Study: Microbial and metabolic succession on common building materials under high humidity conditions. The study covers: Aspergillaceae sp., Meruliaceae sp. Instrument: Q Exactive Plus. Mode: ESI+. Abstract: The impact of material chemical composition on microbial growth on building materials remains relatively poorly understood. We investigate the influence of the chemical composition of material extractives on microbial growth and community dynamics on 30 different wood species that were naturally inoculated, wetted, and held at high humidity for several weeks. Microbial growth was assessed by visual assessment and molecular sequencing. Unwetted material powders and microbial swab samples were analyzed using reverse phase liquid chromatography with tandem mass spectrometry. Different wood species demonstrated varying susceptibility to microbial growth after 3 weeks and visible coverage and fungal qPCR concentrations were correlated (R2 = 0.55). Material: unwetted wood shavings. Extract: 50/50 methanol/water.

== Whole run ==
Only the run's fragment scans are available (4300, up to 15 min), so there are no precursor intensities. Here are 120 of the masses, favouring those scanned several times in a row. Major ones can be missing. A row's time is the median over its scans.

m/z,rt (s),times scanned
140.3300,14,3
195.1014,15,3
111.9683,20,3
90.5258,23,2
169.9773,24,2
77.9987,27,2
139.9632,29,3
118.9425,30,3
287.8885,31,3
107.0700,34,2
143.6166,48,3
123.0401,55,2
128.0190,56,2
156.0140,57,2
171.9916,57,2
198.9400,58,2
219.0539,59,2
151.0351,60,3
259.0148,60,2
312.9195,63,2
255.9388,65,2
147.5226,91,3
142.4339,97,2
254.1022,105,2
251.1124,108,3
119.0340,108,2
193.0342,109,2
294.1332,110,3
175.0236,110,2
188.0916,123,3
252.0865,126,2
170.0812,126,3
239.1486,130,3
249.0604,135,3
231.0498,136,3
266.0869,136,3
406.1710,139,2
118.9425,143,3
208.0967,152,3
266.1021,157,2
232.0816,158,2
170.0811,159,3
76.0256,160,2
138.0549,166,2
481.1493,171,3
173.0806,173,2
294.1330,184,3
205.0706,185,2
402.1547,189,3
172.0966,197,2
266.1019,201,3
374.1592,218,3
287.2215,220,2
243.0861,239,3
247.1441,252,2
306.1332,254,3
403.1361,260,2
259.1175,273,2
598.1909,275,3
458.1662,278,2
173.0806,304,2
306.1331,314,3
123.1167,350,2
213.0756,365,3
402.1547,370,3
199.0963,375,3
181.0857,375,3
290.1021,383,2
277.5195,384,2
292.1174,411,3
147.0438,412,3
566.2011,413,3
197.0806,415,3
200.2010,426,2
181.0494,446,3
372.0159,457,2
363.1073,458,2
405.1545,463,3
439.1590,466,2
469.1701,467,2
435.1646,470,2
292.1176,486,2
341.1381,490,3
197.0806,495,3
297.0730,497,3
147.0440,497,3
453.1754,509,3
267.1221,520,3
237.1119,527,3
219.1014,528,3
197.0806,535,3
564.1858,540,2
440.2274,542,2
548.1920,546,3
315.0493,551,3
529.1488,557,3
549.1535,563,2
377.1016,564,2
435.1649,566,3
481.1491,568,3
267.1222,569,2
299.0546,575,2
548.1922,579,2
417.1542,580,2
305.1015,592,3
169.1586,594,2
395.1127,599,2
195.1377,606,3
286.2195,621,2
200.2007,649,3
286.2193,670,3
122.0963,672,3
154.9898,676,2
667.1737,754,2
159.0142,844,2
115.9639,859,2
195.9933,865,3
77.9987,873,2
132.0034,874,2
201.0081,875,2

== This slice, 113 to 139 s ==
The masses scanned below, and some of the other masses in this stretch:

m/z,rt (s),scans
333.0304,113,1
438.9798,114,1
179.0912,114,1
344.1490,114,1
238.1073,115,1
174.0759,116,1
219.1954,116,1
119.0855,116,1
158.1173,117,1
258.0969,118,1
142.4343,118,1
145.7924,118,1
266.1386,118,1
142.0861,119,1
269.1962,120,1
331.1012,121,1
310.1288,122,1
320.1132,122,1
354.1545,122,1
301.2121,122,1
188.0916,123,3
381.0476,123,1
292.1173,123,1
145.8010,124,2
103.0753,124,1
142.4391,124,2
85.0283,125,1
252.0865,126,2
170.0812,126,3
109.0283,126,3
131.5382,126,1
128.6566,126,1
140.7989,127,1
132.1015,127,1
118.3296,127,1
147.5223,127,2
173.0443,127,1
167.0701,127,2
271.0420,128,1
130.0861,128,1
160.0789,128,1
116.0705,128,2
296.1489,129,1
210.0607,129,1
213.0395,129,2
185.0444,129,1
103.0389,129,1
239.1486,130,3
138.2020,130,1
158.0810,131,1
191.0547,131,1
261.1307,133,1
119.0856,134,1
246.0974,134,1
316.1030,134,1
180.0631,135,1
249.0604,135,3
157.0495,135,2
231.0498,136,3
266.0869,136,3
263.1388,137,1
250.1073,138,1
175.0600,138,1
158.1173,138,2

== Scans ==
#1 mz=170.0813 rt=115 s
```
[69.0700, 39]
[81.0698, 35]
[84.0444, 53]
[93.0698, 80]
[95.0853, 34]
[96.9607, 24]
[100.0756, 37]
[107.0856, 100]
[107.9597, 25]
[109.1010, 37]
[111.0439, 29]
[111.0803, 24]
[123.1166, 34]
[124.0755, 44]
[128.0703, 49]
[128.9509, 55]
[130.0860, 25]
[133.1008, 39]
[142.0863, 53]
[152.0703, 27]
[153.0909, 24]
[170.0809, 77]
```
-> Ion formula C8H12NO3+; adduct and structure open. Estimated probability 0.98.
Peaks:
- m/z 170.0809 C8H12NO3+ precursor
- m/z 152.0703 C8H10NO2+
- m/z 142.0863 C7H12NO2+
- m/z 128.0703 C6H10NO2+
- m/z 124.0755 C7H10NO+
- m/z 111.0803 C7H11O+
- m/z 111.0439 C6H7O2+
- m/z 100.0756 C5H10NO+
- m/z 95.0853 C7H11+
- m/z 93.0698 C7H9+
- m/z 84.0444 C4H6NO+
- m/z 81.0698 C6H9+
- m/z 69.0700 C5H9+

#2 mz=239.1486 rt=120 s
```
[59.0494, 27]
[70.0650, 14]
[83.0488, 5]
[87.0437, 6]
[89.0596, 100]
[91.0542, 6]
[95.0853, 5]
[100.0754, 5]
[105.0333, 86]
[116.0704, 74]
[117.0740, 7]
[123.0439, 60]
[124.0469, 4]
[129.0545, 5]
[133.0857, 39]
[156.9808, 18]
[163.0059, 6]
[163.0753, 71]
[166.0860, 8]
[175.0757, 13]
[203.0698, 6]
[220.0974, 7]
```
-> Fragments with one fitting formula: 133.0857 C6H13O3+, 116.0704 C5H10NO2+, 89.0596 C4H9O2+, 70.0650 C4H8N+, 59.0494 C3H7O+. No formula scored well. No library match.

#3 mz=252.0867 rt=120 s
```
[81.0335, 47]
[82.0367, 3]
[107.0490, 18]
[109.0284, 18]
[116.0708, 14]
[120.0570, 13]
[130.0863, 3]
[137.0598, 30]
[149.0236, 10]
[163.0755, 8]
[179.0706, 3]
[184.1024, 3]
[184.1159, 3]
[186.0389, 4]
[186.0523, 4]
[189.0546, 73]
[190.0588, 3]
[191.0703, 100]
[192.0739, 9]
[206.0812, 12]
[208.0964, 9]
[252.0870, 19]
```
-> Ion formula C12H14NO5+; adduct and structure open. Estimated probability 0.99.
Peaks:
- m/z 252.0870 C12H14NO5+ precursor
- m/z 208.0964 C11H14NO3+
- m/z 206.0812 C11H12NO3+
- m/z 191.0703 C11H11O3+
- m/z 189.0546 C11H9O3+
- m/z 186.0389 C7H8NO5+
- m/z 163.0755 C10H11O2+
- m/z 149.0236 C8H5O3+
- m/z 137.0598 C8H9O2+
- m/z 120.0570 C8H8O+•
- m/z 116.0708 C5H10NO2+
- m/z 109.0284 C6H5O2+
- m/z 107.0490 C7H7O+
- m/z 81.0335 C5H5O+

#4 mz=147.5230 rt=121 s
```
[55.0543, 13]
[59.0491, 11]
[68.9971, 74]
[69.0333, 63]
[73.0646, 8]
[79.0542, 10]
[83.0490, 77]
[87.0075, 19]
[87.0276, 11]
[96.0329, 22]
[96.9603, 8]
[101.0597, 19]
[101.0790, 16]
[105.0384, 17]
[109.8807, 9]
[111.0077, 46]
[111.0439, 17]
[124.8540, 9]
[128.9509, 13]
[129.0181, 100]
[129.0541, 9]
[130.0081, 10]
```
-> No formula scored well. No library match.

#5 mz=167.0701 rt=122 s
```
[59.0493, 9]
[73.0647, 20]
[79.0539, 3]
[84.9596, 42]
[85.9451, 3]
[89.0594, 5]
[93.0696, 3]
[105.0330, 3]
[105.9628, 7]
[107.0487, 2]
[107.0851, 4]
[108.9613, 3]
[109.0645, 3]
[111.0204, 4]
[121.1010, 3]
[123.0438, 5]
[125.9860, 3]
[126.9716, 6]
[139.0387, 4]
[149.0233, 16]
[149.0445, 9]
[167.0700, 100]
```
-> C9H11O3+; most likely C9H10O3 as [M+H]+. No structure assigned.

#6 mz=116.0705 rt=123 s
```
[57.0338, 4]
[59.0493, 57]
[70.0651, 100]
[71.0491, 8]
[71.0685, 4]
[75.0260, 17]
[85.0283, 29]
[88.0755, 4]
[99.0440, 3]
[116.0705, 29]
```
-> Ion formula C5H10NO2+; adduct and structure open. A better scan would help confirm this. Estimated probability 0.97.
Peaks:
- m/z 116.0705 C5H10NO2+ precursor
- m/z 88.0755 C4H10NO+
- m/z 85.0283 C4H5O2+
- m/z 71.0491 C4H7O+
- m/z 70.0651 C4H8N+
- m/z 59.0493 C3H7O+

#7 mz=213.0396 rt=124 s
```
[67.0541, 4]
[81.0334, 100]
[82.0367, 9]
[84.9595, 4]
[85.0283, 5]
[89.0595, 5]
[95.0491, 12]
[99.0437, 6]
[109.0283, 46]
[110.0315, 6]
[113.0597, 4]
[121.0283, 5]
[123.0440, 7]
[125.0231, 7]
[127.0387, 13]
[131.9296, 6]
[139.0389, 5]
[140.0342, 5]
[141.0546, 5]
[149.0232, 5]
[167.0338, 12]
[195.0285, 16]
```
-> Ion formula C9H9O6+; adduct and structure open. Estimated probability 1.00.
Peaks:
- m/z 195.0285 C9H7O5+
- m/z 167.0338 C8H7O4+
- m/z 149.0232 C8H5O3+
- m/z 141.0546 C7H9O3+
- m/z 139.0389 C7H7O3+
- m/z 127.0387 C6H7O3+
- m/z 125.0231 C6H5O3+
- m/z 123.0440 C7H7O2+
- m/z 121.0283 C7H5O2+
- m/z 113.0597 C6H9O2+
- m/z 109.0283 C6H5O2+
- m/z 99.0437 C5H7O2+
- m/z 95.0491 C6H7O+
- m/z 85.0283 C4H5O2+
- m/z 81.0334 C5H5O+

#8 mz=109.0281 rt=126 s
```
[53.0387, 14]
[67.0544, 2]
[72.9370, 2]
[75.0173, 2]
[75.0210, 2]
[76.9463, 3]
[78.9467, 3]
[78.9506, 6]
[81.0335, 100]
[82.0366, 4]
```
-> Ion formula C6H5O2+; adduct and structure open. Possibly formed in the source. Estimated probability 1.00.
Peaks:
- m/z 81.0335 C5H5O+
- m/z 53.0387 C4H5+

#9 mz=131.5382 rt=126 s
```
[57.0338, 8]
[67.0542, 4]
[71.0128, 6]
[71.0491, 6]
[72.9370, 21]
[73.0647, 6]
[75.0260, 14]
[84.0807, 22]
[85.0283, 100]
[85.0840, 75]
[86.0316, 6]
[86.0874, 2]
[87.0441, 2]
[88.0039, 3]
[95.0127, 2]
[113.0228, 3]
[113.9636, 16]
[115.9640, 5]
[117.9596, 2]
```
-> No formula scored well. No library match.

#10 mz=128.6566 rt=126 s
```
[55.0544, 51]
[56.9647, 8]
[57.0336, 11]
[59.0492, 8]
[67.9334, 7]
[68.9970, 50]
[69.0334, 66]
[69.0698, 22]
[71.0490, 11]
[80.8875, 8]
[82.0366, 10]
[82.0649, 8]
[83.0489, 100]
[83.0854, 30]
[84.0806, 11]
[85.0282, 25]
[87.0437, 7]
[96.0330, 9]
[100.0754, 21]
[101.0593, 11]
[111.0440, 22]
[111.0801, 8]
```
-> No formula scored well. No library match.

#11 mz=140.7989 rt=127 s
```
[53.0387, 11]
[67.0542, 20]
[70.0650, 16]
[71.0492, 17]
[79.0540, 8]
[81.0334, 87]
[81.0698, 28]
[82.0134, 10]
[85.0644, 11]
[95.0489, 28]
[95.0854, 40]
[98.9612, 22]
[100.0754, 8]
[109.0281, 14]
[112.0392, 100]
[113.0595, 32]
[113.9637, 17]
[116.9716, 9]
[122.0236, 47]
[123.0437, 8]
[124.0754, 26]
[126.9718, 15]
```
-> No formula scored well. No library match.

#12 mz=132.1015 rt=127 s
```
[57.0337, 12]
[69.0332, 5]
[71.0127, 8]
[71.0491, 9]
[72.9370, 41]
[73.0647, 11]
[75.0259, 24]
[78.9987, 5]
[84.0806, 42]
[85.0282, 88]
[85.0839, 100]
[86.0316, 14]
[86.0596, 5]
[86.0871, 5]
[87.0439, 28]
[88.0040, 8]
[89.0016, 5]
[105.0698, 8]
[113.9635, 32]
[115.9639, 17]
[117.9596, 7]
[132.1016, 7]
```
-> Ion formula probably C6H14NO2+. This spectrum alone may not be enough to confirm it. Much of the strong signal is not assigned to this ion.

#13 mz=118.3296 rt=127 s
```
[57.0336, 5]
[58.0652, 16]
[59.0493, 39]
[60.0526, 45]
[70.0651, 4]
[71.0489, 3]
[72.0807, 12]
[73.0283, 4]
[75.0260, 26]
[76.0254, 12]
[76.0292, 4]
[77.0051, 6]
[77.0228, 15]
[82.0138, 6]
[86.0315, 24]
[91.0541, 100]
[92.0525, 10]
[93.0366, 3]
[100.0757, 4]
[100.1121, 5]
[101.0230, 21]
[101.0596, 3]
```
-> No formula scored well. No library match.

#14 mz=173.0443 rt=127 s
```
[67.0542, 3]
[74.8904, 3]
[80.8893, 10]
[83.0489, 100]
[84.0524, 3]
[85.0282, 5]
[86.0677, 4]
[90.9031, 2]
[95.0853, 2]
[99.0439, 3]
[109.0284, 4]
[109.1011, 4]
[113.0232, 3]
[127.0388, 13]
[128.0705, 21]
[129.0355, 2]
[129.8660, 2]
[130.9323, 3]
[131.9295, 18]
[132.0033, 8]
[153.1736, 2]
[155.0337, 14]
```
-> C7H9O5+; most likely C7H8O5 as [M+H]+. No structure assigned. Estimated probability 0.77.
Peaks:
- m/z 155.0337 C7H7O4+
- m/z 127.0388 C6H7O3+
- m/z 109.0284 C6H5O2+
- m/z 85.0282 C4H5O2+
- m/z 83.0489 C5H7O+

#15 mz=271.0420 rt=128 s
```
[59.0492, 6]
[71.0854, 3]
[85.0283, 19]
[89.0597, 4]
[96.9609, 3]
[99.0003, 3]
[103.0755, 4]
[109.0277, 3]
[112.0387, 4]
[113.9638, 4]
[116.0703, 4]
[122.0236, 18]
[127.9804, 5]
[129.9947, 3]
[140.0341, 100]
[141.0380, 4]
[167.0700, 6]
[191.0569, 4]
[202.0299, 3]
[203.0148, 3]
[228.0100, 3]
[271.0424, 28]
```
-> Ion formula C9H12NaO8+; adduct and structure open. This ion alone may not settle the call. Much of the strong signal is not assigned to this ion.

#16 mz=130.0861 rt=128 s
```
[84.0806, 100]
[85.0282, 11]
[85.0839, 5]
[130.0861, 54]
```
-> C6H12NO2+; most likely C6H11NO2 as [M+H]+. No structure assigned. Estimated probability 0.97. Class: Carboxylic acids and derivatives.
Peaks:
- m/z 130.0861 C6H12NO2+ precursor
- m/z 85.0282 C4H5O2+
- m/z 84.0806 C5H10N+

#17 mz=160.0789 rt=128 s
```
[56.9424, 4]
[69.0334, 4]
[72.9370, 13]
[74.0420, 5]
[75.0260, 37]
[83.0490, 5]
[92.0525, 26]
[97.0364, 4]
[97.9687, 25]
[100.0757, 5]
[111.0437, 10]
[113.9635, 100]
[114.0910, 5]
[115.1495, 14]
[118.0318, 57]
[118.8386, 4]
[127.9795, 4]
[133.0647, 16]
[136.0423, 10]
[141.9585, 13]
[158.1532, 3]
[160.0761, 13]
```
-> Neutral losses: C3H6 to 118.0318. Fragments with one fitting formula: 83.0490 C5H7O+. No formula scored well. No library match.

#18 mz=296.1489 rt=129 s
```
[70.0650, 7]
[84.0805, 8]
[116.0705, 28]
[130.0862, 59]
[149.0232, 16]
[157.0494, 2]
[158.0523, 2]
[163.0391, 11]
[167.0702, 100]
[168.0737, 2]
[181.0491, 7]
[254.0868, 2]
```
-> Ion formula C15H22NO5+; adduct and structure open. Estimated probability 1.00.
Peaks:
- m/z 181.0491 C9H9O4+
- m/z 167.0702 C9H11O3+
- m/z 163.0391 C9H7O3+
- m/z 149.0232 C8H5O3+
- m/z 130.0862 C6H12NO2+
- m/z 116.0705 C5H10NO2+
- m/z 84.0805 C5H10N+
- m/z 70.0650 C4H8N+

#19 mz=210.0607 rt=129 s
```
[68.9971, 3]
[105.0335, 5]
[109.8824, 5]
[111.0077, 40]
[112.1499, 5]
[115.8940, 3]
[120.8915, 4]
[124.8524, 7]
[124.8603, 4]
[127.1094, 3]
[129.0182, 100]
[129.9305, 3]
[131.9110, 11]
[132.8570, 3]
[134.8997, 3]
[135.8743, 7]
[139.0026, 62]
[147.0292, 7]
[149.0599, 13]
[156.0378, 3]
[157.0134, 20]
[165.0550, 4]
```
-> Likely Citric acid, O=C(O)CC(O)(CC(=O)O)C(=O)O (C6H8O7, [M+NH4]+). Estimated probability 0.78. Class: Carboxylic acids and derivatives. A better scan would help confirm this.
Candidates for C6H8O7 [M+NH4]+, with the chance of each:
- Citric acid, O=C(O)CC(O)(CC(=O)O)C(=O)O 0.78
- none of these 0.22
Peaks:
- m/z 157.0134 C6H5O5+
- m/z 147.0292 C5H7O5+
- m/z 129.0182 C5H5O4+
- m/z 111.0077 C5H3O3+

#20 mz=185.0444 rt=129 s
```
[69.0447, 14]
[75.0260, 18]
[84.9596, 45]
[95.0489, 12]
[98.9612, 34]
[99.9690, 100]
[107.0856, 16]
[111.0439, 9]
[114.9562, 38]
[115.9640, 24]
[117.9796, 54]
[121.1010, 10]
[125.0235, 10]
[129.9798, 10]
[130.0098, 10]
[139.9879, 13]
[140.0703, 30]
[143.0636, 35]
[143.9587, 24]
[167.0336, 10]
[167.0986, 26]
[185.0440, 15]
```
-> C8H9O5+; most likely C8H8O5 as [M+H]+. No structure assigned. Much of the strong signal is not assigned to this ion.

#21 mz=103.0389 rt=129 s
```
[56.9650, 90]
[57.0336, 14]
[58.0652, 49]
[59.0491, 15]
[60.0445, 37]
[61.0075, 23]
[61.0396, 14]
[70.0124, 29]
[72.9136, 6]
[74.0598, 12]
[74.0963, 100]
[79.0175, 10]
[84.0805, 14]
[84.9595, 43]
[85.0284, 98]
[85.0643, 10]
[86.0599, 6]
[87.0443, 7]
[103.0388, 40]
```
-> Neutral losses: H2O to 85.0284, CO2 to 59.0491, CH2O2 to 57.0336. Fragments with one fitting formula: 87.0443 C4H7O2+, 85.0284 C4H5O2+, 59.0491 C3H7O+, 57.0336 C3H5O+. No formula scored well. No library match.

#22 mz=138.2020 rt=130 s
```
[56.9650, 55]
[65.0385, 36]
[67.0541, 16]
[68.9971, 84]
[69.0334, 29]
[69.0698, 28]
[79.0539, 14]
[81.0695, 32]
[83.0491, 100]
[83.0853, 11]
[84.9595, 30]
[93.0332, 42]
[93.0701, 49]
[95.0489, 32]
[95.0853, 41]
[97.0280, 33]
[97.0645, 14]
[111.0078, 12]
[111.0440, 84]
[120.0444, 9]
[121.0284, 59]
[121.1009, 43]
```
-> No formula scored well. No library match.

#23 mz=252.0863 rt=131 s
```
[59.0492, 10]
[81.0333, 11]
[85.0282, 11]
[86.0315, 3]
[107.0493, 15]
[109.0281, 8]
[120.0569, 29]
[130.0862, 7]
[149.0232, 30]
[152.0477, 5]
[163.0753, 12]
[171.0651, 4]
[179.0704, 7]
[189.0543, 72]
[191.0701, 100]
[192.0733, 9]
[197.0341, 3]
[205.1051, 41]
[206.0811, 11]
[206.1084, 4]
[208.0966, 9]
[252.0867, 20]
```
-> Ion formula C12H14NO5+; adduct and structure open. Estimated probability 0.99.
Peaks:
- m/z 252.0867 C12H14NO5+ precursor
- m/z 208.0966 C11H14NO3+
- m/z 206.0811 C11H12NO3+
- m/z 191.0701 C11H11O3+
- m/z 189.0543 C11H9O3+
- m/z 179.0704 C10H11O3+
- m/z 163.0753 C10H11O2+
- m/z 149.0232 C8H5O3+
- m/z 120.0569 C8H8O+•
- m/z 109.0281 C6H5O2+
- m/z 107.0493 C7H7O+
- m/z 85.0282 C4H5O2+
- m/z 81.0333 C5H5O+
- m/z 59.0492 C3H7O+

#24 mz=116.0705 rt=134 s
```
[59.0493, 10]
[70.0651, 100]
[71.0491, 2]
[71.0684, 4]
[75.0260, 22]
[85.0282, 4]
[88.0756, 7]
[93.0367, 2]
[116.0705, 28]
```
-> Ion formula C5H10NO2+; adduct and structure open. Estimated probability 1.00.
Peaks:
- m/z 116.0705 C5H10NO2+ precursor
- m/z 88.0756 C4H10NO+
- m/z 70.0651 C4H8N+
- m/z 59.0493 C3H7O+

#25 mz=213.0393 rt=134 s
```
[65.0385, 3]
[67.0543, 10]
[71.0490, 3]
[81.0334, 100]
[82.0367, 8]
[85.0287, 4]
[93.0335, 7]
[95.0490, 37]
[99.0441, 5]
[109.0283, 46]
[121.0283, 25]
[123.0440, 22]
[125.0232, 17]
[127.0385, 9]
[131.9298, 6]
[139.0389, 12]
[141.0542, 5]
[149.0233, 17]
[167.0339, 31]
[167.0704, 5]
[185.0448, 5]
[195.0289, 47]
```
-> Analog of Gallic acid (O=C(O)c1cc(O)c(O)c(O)c1); mass difference +42.0106, +C2H2O. That gives C9H8O6 ([M+H]+). The link is tentative.
Peaks:
- m/z 195.0289 C9H7O5+
- m/z 167.0339 C8H7O4+
- m/z 149.0233 C8H5O3+
- m/z 139.0389 C7H7O3+
- m/z 127.0385 C6H7O3+
- m/z 125.0232 C6H5O3+
- m/z 123.0440 C7H7O2+
- m/z 121.0283 C7H5O2+
- m/z 109.0283 C6H5O2+
- m/z 95.0490 C6H7O+
- m/z 93.0335 C6H5O+
- m/z 81.0334 C5H5O+

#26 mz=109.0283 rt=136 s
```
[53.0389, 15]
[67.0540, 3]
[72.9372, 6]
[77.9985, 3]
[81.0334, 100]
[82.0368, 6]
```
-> Ion formula C6H5O2+; adduct and structure open. Possibly formed in the source. Estimated probability 1.00.
Peaks:
- m/z 81.0334 C5H5O+
- m/z 53.0389 C4H5+

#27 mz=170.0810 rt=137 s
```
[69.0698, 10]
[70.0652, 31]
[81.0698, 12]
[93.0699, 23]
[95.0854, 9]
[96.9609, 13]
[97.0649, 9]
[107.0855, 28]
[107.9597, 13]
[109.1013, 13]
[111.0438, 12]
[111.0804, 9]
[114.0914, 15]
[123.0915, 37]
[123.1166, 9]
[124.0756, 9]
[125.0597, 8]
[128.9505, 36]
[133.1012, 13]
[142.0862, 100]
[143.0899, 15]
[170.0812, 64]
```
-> Ion formula C8H12NO3+; adduct and structure open. Estimated probability 0.98.
Peaks:
- m/z 170.0812 C8H12NO3+ precursor
- m/z 142.0862 C7H12NO2+
- m/z 125.0597 C7H9O2+
- m/z 124.0756 C7H10NO+
- m/z 114.0914 C6H12NO+
- m/z 111.0804 C7H11O+
- m/z 111.0438 C6H7O2+
- m/z 97.0649 C6H9O+
- m/z 95.0854 C7H11+
- m/z 93.0699 C7H9+
- m/z 81.0698 C6H9+
- m/z 70.0652 C4H8N+
- m/z 69.0698 C5H9+

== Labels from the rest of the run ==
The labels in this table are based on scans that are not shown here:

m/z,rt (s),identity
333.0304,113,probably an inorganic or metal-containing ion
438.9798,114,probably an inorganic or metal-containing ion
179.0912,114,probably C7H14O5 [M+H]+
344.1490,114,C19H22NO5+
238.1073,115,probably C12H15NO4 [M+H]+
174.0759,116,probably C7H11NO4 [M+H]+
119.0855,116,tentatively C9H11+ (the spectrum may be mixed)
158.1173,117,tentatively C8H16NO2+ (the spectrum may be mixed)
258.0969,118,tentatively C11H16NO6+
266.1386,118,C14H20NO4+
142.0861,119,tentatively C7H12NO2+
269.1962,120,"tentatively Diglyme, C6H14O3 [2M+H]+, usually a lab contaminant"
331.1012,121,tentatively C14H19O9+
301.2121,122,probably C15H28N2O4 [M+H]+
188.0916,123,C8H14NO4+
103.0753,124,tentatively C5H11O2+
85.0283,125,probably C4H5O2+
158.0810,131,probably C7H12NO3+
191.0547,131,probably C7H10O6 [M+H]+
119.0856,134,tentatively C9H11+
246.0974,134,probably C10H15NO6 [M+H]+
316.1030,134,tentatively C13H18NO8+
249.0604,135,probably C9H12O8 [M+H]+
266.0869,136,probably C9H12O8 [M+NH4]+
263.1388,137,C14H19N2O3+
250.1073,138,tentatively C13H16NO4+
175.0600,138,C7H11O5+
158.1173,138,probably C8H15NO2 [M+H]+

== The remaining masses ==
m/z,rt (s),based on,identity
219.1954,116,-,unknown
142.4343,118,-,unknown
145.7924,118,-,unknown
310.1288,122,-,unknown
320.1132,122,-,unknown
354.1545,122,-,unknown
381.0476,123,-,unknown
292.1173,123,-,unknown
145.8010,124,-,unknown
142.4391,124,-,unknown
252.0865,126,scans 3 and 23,C12H14NO5+
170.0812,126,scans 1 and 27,C8H12NO3+
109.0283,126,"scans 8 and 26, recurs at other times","C6H5O2+ (perhaps background, or a peak's tail)"
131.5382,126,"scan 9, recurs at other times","unknown (perhaps background, or a peak's tail)"
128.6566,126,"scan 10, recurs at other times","unknown (perhaps background, or a peak's tail)"
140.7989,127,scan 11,unknown
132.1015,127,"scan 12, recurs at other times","tentatively C6H14NO2+ (the spectrum may be mixed) (perhaps background, or a peak's tail)"
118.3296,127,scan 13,unknown
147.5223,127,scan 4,unknown
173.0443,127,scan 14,probably C7H8O5 [M+H]+
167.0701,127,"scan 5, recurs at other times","probably C9H10O3 [M+H]+ (perhaps background, or a peak's tail)"
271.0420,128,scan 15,probably C9H12NaO8+ (the spectrum may be mixed)
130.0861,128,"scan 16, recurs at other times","probably C6H11NO2 [M+H]+ (perhaps background, or a peak's tail)"
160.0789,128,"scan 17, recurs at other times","unknown (perhaps background, or a peak's tail)"
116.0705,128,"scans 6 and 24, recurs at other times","probably C5H10NO2+ (perhaps background, or a peak's tail)"
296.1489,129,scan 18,C15H22NO5+
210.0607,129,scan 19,"likely Citric acid, C6H8O7 [M+NH4]+"
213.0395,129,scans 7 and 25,probably C9H8O6 [M+H]+
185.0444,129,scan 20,probably C8H8O5 [M+H]+ (the spectrum may be mixed)
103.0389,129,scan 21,unknown
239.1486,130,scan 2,unknown
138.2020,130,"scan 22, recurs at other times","unknown (perhaps background, or a peak's tail)"
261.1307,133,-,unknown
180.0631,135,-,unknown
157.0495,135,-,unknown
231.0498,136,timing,probably [M+H-H2O]+ of the molecule that gives 249.0604 (C9H12O8)

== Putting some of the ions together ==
- At 135 s, 2 masses probably come from one molecule, C9H12O8: 249.0604 [M+H]+ and 231.0498 [M+H-H2O]+.